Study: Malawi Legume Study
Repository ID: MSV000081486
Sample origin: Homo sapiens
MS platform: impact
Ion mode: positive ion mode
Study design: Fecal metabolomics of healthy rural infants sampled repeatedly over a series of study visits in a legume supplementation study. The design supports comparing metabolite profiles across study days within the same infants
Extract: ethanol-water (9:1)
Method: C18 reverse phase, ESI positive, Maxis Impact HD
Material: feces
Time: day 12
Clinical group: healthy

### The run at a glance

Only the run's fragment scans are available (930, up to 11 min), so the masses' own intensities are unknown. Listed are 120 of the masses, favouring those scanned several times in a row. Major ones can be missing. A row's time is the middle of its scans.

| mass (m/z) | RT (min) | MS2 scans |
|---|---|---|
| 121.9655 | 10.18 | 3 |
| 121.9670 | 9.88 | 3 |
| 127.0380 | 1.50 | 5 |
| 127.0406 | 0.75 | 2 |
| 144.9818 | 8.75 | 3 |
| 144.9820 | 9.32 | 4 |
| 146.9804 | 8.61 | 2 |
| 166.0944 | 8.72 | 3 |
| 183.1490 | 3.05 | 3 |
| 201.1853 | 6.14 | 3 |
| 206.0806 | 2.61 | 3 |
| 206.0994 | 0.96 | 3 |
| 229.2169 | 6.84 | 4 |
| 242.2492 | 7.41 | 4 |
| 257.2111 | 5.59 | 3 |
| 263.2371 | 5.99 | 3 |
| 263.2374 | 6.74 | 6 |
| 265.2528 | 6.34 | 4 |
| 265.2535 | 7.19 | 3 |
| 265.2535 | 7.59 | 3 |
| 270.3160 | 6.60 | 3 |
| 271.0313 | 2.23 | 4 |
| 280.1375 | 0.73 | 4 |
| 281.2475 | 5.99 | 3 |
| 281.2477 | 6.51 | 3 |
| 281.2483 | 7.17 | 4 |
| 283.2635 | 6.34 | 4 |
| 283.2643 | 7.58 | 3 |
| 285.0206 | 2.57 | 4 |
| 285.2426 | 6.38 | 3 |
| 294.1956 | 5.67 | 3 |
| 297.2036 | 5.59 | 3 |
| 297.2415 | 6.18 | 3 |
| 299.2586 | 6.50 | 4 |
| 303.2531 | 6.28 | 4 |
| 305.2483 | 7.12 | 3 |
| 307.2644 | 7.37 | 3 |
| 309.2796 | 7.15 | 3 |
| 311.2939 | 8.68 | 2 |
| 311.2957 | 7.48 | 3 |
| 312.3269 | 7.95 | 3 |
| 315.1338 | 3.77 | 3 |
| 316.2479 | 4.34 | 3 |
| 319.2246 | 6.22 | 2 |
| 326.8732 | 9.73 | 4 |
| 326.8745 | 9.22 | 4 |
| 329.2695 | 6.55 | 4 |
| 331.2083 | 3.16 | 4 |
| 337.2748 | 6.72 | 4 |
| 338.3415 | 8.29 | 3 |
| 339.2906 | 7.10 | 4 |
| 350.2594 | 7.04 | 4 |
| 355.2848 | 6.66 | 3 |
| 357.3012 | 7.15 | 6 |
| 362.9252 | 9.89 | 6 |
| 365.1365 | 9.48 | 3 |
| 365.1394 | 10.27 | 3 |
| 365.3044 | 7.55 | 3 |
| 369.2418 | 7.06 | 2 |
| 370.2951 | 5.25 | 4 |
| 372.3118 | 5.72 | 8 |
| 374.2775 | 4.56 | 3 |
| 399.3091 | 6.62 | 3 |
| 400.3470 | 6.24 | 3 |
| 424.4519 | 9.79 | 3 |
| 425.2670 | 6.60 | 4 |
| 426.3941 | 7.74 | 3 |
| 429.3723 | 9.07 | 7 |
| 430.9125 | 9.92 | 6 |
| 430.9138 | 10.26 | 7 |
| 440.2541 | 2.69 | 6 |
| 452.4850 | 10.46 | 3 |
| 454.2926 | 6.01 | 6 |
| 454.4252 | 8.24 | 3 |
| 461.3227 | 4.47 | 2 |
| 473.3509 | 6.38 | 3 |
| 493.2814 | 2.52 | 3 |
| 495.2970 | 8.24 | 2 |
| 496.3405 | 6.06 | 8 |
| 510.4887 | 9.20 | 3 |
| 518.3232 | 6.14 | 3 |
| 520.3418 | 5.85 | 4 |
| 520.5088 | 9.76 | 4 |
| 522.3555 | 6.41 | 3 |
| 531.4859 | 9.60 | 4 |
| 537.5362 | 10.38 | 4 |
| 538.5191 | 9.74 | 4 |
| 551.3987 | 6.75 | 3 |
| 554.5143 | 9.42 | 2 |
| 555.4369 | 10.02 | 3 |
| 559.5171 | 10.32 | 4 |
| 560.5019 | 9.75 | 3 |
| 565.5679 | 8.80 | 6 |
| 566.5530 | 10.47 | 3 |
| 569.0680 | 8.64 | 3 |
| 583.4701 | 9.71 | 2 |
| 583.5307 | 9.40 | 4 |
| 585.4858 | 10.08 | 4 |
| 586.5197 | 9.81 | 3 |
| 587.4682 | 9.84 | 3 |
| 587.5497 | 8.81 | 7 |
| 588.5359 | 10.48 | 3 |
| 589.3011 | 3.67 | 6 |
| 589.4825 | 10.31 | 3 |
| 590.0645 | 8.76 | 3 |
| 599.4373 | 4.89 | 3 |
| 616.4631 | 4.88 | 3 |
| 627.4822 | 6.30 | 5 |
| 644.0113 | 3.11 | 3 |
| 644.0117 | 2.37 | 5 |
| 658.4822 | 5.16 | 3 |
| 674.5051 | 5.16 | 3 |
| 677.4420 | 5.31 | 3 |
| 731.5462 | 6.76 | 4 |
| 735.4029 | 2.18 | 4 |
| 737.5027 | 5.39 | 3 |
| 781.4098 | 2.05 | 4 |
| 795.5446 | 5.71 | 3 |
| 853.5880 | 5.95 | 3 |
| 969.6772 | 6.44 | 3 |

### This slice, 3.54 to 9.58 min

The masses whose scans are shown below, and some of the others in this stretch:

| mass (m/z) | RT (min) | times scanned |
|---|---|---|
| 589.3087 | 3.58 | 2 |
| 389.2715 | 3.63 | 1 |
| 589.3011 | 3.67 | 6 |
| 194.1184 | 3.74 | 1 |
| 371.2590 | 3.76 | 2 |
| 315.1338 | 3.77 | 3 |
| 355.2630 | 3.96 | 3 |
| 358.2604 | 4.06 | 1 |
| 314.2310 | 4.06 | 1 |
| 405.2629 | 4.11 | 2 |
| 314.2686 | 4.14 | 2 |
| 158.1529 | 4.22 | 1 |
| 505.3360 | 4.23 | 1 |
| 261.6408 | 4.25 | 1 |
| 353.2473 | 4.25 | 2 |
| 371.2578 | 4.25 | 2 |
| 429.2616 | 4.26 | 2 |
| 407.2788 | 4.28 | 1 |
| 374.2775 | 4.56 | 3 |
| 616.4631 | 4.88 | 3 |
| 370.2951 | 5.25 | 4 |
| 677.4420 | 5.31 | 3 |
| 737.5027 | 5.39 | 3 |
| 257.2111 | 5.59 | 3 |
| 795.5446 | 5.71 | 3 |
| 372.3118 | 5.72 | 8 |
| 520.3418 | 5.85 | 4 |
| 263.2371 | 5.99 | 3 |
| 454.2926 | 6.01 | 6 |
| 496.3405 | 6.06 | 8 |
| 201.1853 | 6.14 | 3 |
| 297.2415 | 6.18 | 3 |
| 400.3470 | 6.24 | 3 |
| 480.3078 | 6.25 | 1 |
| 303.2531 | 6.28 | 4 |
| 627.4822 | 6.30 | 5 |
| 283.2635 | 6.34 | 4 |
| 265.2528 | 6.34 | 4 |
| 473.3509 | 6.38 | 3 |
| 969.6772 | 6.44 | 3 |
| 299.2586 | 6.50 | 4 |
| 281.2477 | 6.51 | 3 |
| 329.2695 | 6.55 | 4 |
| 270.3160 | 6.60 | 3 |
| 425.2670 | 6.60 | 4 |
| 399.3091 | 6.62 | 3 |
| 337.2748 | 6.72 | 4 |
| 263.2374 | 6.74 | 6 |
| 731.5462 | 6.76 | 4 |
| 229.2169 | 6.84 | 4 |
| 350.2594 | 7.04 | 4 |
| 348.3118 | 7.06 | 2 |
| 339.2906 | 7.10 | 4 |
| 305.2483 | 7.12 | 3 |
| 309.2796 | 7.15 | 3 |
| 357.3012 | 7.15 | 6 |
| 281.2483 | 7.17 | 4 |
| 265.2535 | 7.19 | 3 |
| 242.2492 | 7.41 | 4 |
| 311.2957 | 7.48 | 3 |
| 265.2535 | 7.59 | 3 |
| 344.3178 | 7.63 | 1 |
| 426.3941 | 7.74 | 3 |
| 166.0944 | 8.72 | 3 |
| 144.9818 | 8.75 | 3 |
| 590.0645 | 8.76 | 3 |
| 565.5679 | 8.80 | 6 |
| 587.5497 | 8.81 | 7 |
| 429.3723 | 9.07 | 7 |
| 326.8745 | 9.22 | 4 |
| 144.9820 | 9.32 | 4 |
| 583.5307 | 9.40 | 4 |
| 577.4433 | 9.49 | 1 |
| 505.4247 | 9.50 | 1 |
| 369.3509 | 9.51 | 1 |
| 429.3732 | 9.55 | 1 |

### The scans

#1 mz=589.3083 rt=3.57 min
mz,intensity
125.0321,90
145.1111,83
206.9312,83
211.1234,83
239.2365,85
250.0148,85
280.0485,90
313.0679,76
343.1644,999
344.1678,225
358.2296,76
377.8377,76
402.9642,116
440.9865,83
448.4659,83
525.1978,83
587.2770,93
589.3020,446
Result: Ion C33H41N4O6+, likely [M+H]+ of C33H40N4O6; structure open. A better scan would help confirm this.
Candidates for C33H40N4O6 [M+H]+, with the chance of each:
- C=CC1=C(C)C(CC2=NC(=Cc3[nH]c(CC4NC(=O)C(C)=C4CC)c(C)c3CCC(=O)O)C(CCC(=O)O)=C2C)NC1=O: 0.47
- something else: 0.53
Peaks:
- 589.3020 = C33H41N4O6+ precursor
- 358.2296 = C24H28N3+
- 211.1234 = C14H15N2+

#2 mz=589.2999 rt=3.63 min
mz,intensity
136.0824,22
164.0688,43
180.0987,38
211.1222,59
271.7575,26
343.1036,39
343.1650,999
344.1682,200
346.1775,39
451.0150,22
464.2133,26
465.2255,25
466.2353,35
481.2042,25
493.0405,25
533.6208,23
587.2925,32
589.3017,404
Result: Ion C33H41N4O6+, likely [M+H]+ of C33H40N4O6; structure open. Likely class: Tetrapyrroles and derivatives.
Candidates for C33H40N4O6 [M+H]+, with the chance of each:
- C=CC1=C(C)C(CC2=NC(=Cc3[nH]c(CC4NC(=O)C(C)=C4CC)c(C)c3CCC(=O)O)C(CCC(=O)O)=C2C)NC1=O: 0.49
- C=CC1=C(C)C(=O)NC1CC1=NC(=Cc2[nH]c(CC3NC(=O)C(CC)=C3C)c(C)c2CCC(=O)O)C(CCC(=O)O)=C1C: 0.05
- something else: 0.46
Peaks:
- 589.3017 = C33H41N4O6+ precursor
- 211.1222 = C14H15N2+

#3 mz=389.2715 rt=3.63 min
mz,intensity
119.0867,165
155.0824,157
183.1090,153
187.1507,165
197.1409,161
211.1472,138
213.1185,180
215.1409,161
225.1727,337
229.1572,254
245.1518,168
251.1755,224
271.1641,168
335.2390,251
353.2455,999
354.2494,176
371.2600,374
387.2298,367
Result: Composition C24H37O4+; not identified further. A better scan would help confirm this.

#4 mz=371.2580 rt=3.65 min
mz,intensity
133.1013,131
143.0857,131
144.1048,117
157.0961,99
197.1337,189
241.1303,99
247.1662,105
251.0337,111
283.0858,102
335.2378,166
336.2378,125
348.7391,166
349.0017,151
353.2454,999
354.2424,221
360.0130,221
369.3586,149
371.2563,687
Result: Composition C24H35O3+; not identified further.

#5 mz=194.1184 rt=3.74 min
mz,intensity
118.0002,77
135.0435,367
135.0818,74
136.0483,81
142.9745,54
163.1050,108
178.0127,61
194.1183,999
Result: Ion formula probably C11H16NO2+.
Peaks:
- 194.1183 = C11H16NO2+ precursor
- 135.0818 = C9H11O+ (C2H5NO lost)
- 135.0435 = C8H7O2+ (C3H9N lost)

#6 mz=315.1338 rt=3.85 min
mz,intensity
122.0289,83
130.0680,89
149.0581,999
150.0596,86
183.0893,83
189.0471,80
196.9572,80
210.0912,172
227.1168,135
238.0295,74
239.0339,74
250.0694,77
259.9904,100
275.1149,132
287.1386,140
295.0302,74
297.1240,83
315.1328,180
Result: Ion formula probably C17H19N2O4+. Much of the strong signal is not assigned to this ion.

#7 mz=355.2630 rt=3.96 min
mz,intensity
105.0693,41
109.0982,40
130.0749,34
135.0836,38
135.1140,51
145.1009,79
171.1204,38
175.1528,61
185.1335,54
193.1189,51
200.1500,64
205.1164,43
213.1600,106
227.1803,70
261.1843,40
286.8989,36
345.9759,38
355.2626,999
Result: Ion formula probably C24H35O2+.

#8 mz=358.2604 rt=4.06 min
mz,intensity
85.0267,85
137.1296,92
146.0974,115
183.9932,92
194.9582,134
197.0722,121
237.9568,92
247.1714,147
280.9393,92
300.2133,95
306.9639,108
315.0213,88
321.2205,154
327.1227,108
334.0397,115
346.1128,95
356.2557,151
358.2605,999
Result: Ion formula probably C19H36NO5+. A better scan would help confirm this.

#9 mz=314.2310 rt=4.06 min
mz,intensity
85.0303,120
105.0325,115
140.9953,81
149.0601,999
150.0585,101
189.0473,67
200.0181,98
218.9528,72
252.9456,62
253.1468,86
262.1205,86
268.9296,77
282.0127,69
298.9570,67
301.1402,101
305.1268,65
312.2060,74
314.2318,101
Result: Composition C17H32NO4+; not identified further. A better scan would help confirm this.
Peaks:
- 314.2318 = C17H32NO4+ precursor
- 149.0601 = C9H9O2+
- 105.0325 = C7H5O+

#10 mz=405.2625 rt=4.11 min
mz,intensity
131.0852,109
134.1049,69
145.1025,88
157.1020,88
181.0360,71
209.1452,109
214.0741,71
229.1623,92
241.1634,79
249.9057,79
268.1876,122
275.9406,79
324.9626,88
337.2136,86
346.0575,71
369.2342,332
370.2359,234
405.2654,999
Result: Ion formula probably C24H37O5+. A better scan would help confirm this.

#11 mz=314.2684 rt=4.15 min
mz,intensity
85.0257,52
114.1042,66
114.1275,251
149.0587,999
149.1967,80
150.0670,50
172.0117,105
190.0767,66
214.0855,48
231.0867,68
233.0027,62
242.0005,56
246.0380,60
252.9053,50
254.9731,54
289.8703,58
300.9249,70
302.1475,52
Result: Ion formula probably C18H36NO3+.

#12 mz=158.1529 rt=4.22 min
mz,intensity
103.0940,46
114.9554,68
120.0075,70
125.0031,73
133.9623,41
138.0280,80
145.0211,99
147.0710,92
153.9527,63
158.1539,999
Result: Ion formula probably C9H20NO+. A better scan would help confirm this.

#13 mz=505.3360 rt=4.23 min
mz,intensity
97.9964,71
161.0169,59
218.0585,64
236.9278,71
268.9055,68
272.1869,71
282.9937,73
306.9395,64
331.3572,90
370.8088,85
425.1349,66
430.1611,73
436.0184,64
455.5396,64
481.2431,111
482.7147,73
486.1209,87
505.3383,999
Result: Composition C24H50NaO9+; not identified further. Another ion of the same compound would help confirm this.

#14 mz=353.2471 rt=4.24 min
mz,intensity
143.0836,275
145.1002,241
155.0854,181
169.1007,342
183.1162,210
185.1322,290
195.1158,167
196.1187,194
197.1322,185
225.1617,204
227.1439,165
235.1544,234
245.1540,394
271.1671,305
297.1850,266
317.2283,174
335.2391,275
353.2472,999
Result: Composition C24H33O2+; not identified further. A better scan would help confirm this.
Peaks:
- 353.2472 = C24H33O2+ precursor
- 335.2391 = C24H31O+ (H2O lost)
- 317.2283 = C24H29+ (2 H2O lost)
- 297.1850 = C20H25O2+ (C4H8 lost)
- 245.1540 = C16H21O2+ (C8H12 lost)
- 227.1439 = C16H19O+ (C8H14O lost)
- 197.1322 = C15H17+ (C9H16O2 lost)
- 195.1158 = C15H15+ (C9H18O2 lost)
- 185.1322 = C14H17+ (C10H16O2 lost)
- 183.1162 = C14H15+ (C10H18O2 lost)
- 169.1007 = C13H13+ (C11H20O2 lost)
- 155.0854 = C12H11+ (C12H22O2 lost)

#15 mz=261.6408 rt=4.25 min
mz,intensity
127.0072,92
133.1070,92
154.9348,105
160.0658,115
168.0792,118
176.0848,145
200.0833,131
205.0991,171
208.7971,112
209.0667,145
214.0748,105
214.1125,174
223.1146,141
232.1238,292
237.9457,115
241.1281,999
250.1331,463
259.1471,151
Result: No formula scored well. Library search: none.

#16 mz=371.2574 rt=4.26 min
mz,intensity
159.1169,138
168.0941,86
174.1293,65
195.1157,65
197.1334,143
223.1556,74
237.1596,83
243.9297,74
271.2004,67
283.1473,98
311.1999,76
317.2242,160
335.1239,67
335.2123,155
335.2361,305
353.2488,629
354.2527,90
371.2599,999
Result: Ion formula probably C24H35O3+.
Peaks:
- 371.2599 = C24H35O3+ precursor
- 353.2488 = C24H33O2+ (H2O lost)
- 335.2361 = C24H31O+ (2 H2O lost)
- 311.1999 = C21H27O2+ (C3H8O lost)
- 197.1334 = C15H17+ (C9H18O3 lost)
- 159.1169 = C12H15+

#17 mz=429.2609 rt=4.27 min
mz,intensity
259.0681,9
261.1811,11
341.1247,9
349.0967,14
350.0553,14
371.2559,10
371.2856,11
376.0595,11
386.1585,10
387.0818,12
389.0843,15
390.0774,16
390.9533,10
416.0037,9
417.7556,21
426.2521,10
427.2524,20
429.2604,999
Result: Ion formula probably C24H38NaO5+. A better scan would help confirm this.

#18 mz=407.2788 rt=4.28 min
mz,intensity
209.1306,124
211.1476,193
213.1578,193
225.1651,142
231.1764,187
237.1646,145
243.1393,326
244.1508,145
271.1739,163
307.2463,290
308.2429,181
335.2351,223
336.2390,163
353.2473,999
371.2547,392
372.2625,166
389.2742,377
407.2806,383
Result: Ion C24H39O5+, likely [M+H]+ of C24H38O5; structure open.

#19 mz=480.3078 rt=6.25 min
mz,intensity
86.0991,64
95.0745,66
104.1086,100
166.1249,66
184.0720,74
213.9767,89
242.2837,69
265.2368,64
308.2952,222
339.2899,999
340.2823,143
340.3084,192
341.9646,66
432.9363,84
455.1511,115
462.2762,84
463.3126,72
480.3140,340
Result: Composition C23H47NO7P+; not identified further.
Peaks:
- 480.3140 = C23H47NO7P+ precursor
- 339.2899 = C21H39O3+ (C2H8NO4P lost)
- 308.2952 = C20H38NO+ (C3H9O6P lost)
- 242.2837 = C16H36N+
- 104.1086 = C5H14NO+

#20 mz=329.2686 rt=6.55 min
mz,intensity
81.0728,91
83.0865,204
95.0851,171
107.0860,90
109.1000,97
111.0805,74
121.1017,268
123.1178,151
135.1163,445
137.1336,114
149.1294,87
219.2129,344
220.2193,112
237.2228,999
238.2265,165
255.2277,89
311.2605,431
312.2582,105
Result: Composition C19H37O4+; not identified further.
Peaks:
- 311.2605 = C19H35O3+ (H2O lost)
- 237.2228 = C16H29O+ (C3H8O3 lost)
- 219.2129 = C16H27+
- 137.1336 = C10H17+ (C9H20O4 lost)
- 135.1163 = C10H15+
- 123.1178 = C9H15+
- 121.1017 = C9H13+
- 111.0805 = C7H11O+
- 107.0860 = C8H11+
- 95.0851 = C7H11+
- 83.0865 = C6H11+

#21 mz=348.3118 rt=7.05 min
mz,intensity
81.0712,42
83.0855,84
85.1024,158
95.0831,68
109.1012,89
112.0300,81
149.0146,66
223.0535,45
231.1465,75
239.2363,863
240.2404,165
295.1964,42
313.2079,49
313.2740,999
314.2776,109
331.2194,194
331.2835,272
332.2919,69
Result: Level 3: C19H38O4 | [M+NH4]+ | MG 16:0 or isomer.
Peaks:
- 331.2835 = C19H39O4+ (NH3 lost)
- 313.2740 = C19H37O3+ (H2O + NH3 lost)
- 239.2363 = C16H31O+
- 109.1012 = C8H13+
- 85.1024 = C6H13+
- 83.0855 = C6H11+
- 81.0712 = C6H9+

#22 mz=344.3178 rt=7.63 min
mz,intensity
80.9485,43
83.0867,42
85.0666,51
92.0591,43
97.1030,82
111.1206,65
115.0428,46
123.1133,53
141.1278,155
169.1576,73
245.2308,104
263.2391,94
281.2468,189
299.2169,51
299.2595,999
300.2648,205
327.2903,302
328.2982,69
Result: Ion C20H42NO3+, likely [M+NH4]+ of C20H38O3; structure open. Likely class: Fatty Acyls.
Candidates for C20H38O3 [M+NH4]+, with the chance of each:
- ethyl 10-oxooctadecanoate, CCCCCCCCC(=O)CCCCCCCCC(=O)OCC: 0.15
- something else: 0.85
Peaks:
- 327.2903 = C20H39O3+ (NH3 lost)
- 299.2595 = C18H35O3+ (C2H7N lost)
- 281.2468 = C18H33O2+
- 263.2391 = C18H31O+
- 141.1278 = C9H17O+
- 83.0867 = C6H11+

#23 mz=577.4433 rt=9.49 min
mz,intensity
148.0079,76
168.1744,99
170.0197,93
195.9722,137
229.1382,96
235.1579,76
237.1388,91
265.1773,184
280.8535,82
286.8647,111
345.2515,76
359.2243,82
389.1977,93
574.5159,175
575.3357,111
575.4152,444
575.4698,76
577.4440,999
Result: Small ions: 168.1744 C11H22N+. No formula scored well. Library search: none.

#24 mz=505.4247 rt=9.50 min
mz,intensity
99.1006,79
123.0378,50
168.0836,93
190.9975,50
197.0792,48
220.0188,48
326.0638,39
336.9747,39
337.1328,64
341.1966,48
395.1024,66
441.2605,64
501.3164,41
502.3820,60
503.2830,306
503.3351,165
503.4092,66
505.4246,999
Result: Ion formula probably C30H58NaO4+. Another ion of the same compound would help confirm this.

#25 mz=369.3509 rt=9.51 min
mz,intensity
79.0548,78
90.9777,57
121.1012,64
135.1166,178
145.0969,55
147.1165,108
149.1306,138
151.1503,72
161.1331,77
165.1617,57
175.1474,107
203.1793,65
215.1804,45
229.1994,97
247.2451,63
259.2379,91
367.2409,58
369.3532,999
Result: Ion formula probably C27H45+.

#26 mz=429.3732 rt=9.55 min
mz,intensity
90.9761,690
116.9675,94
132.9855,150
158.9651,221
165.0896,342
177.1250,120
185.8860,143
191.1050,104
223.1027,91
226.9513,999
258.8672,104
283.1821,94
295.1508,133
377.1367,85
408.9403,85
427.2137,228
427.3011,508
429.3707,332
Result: Composition C29H49O2+; not identified further. A better scan would help confirm this. Much of the strong signal is not assigned to this ion.

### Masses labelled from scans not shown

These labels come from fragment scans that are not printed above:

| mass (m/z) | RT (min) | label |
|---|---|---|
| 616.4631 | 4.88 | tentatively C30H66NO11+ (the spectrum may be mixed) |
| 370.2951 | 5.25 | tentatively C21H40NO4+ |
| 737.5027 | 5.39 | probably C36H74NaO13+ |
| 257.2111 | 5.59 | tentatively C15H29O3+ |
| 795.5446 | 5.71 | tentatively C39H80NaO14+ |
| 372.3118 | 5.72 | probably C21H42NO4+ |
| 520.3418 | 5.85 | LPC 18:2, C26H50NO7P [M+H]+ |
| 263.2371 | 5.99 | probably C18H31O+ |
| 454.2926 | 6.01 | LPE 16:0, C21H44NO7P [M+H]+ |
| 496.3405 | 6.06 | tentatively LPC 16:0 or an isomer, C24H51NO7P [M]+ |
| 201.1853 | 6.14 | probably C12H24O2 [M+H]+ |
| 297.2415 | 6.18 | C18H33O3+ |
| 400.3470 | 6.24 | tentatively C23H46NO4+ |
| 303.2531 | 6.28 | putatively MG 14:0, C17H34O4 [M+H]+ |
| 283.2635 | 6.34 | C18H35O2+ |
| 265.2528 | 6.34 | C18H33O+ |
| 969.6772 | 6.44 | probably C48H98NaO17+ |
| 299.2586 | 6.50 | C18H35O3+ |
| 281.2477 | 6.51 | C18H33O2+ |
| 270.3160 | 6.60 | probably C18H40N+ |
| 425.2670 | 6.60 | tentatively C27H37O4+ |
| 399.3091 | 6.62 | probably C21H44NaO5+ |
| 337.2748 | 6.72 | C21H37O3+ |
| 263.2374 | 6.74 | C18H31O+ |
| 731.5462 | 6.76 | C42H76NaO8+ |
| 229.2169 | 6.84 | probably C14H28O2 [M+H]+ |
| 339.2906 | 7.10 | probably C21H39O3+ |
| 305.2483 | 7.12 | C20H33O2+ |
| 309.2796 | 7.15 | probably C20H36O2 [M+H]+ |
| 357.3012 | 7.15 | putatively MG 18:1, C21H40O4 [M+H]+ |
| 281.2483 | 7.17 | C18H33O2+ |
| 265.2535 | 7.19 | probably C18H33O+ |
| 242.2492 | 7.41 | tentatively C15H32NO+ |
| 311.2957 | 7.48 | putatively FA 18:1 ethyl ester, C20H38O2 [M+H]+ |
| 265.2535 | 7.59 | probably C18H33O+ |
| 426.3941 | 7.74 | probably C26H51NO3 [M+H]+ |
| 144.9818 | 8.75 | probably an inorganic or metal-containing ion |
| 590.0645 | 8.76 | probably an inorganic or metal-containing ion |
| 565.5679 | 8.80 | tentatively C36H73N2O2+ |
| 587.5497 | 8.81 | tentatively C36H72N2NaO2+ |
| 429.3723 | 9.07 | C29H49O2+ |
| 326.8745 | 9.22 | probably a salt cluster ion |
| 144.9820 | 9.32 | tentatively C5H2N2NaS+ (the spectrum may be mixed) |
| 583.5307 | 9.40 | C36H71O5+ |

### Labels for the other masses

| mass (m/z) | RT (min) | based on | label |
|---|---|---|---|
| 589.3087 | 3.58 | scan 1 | probably C33H40N4O6 [M+H]+ |
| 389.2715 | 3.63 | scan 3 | probably C24H37O4+ |
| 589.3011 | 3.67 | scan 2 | probably C33H40N4O6 [M+H]+ |
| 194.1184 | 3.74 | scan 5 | tentatively C11H16NO2+ |
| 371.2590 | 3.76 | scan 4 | probably C24H35O3+ |
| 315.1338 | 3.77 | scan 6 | tentatively C17H19N2O4+ (the spectrum may be mixed) |
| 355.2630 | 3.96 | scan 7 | tentatively C24H35O2+ |
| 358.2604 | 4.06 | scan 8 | tentatively C19H36NO5+ |
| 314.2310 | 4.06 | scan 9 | probably C17H32NO4+ |
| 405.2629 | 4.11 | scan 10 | tentatively C24H37O5+ |
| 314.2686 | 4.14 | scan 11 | tentatively C18H36NO3+ |
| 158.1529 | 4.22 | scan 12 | tentatively C9H20NO+ |
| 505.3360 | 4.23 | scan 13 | probably C24H50NaO9+ |
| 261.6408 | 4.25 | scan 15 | unknown |
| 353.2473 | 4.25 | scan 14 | probably C24H33O2+ |
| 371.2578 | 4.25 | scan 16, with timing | probably [M+H-2H2O]+ of the molecule that gives 407.2788 (C24H38O5) |
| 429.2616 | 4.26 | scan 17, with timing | probably [M+Na]+ of the molecule that gives 407.2788 (C24H38O5) |
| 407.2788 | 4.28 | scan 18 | probably C24H38O5 [M+H]+ |
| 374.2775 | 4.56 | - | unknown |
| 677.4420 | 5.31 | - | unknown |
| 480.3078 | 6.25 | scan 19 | C23H47NO7P+ |
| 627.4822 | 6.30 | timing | probably [2M+Na]+ of the molecule that gives 303.2531 (putatively MG 14:0) |
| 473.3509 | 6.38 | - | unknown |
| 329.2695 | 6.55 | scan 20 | C19H37O4+ |
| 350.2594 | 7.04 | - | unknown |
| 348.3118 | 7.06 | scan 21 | tentatively MG 16:0 or an isomer, C19H38O4 [M+NH4]+ |
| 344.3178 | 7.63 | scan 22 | probably C20H38O3 [M+NH4]+ |
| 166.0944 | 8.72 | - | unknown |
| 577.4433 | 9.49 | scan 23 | unknown |
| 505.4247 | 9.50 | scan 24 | tentatively C30H58NaO4+ |
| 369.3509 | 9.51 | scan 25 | tentatively C27H45+ |
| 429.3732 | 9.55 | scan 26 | probably C29H49O2+ (the spectrum may be mixed) |

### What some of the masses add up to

- At 4.28 min, 3 masses probably come from one molecule, C24H38O5: 407.2788 [M+H]+, 429.2616 [M+Na]+ and 371.2578 [M+H-2H2O]+.
- At 6.28 min, 2 masses probably come from one molecule, putatively MG 14:0 (C17H34O4): 303.2531 [M+H]+ and 627.4822 [2M+Na]+.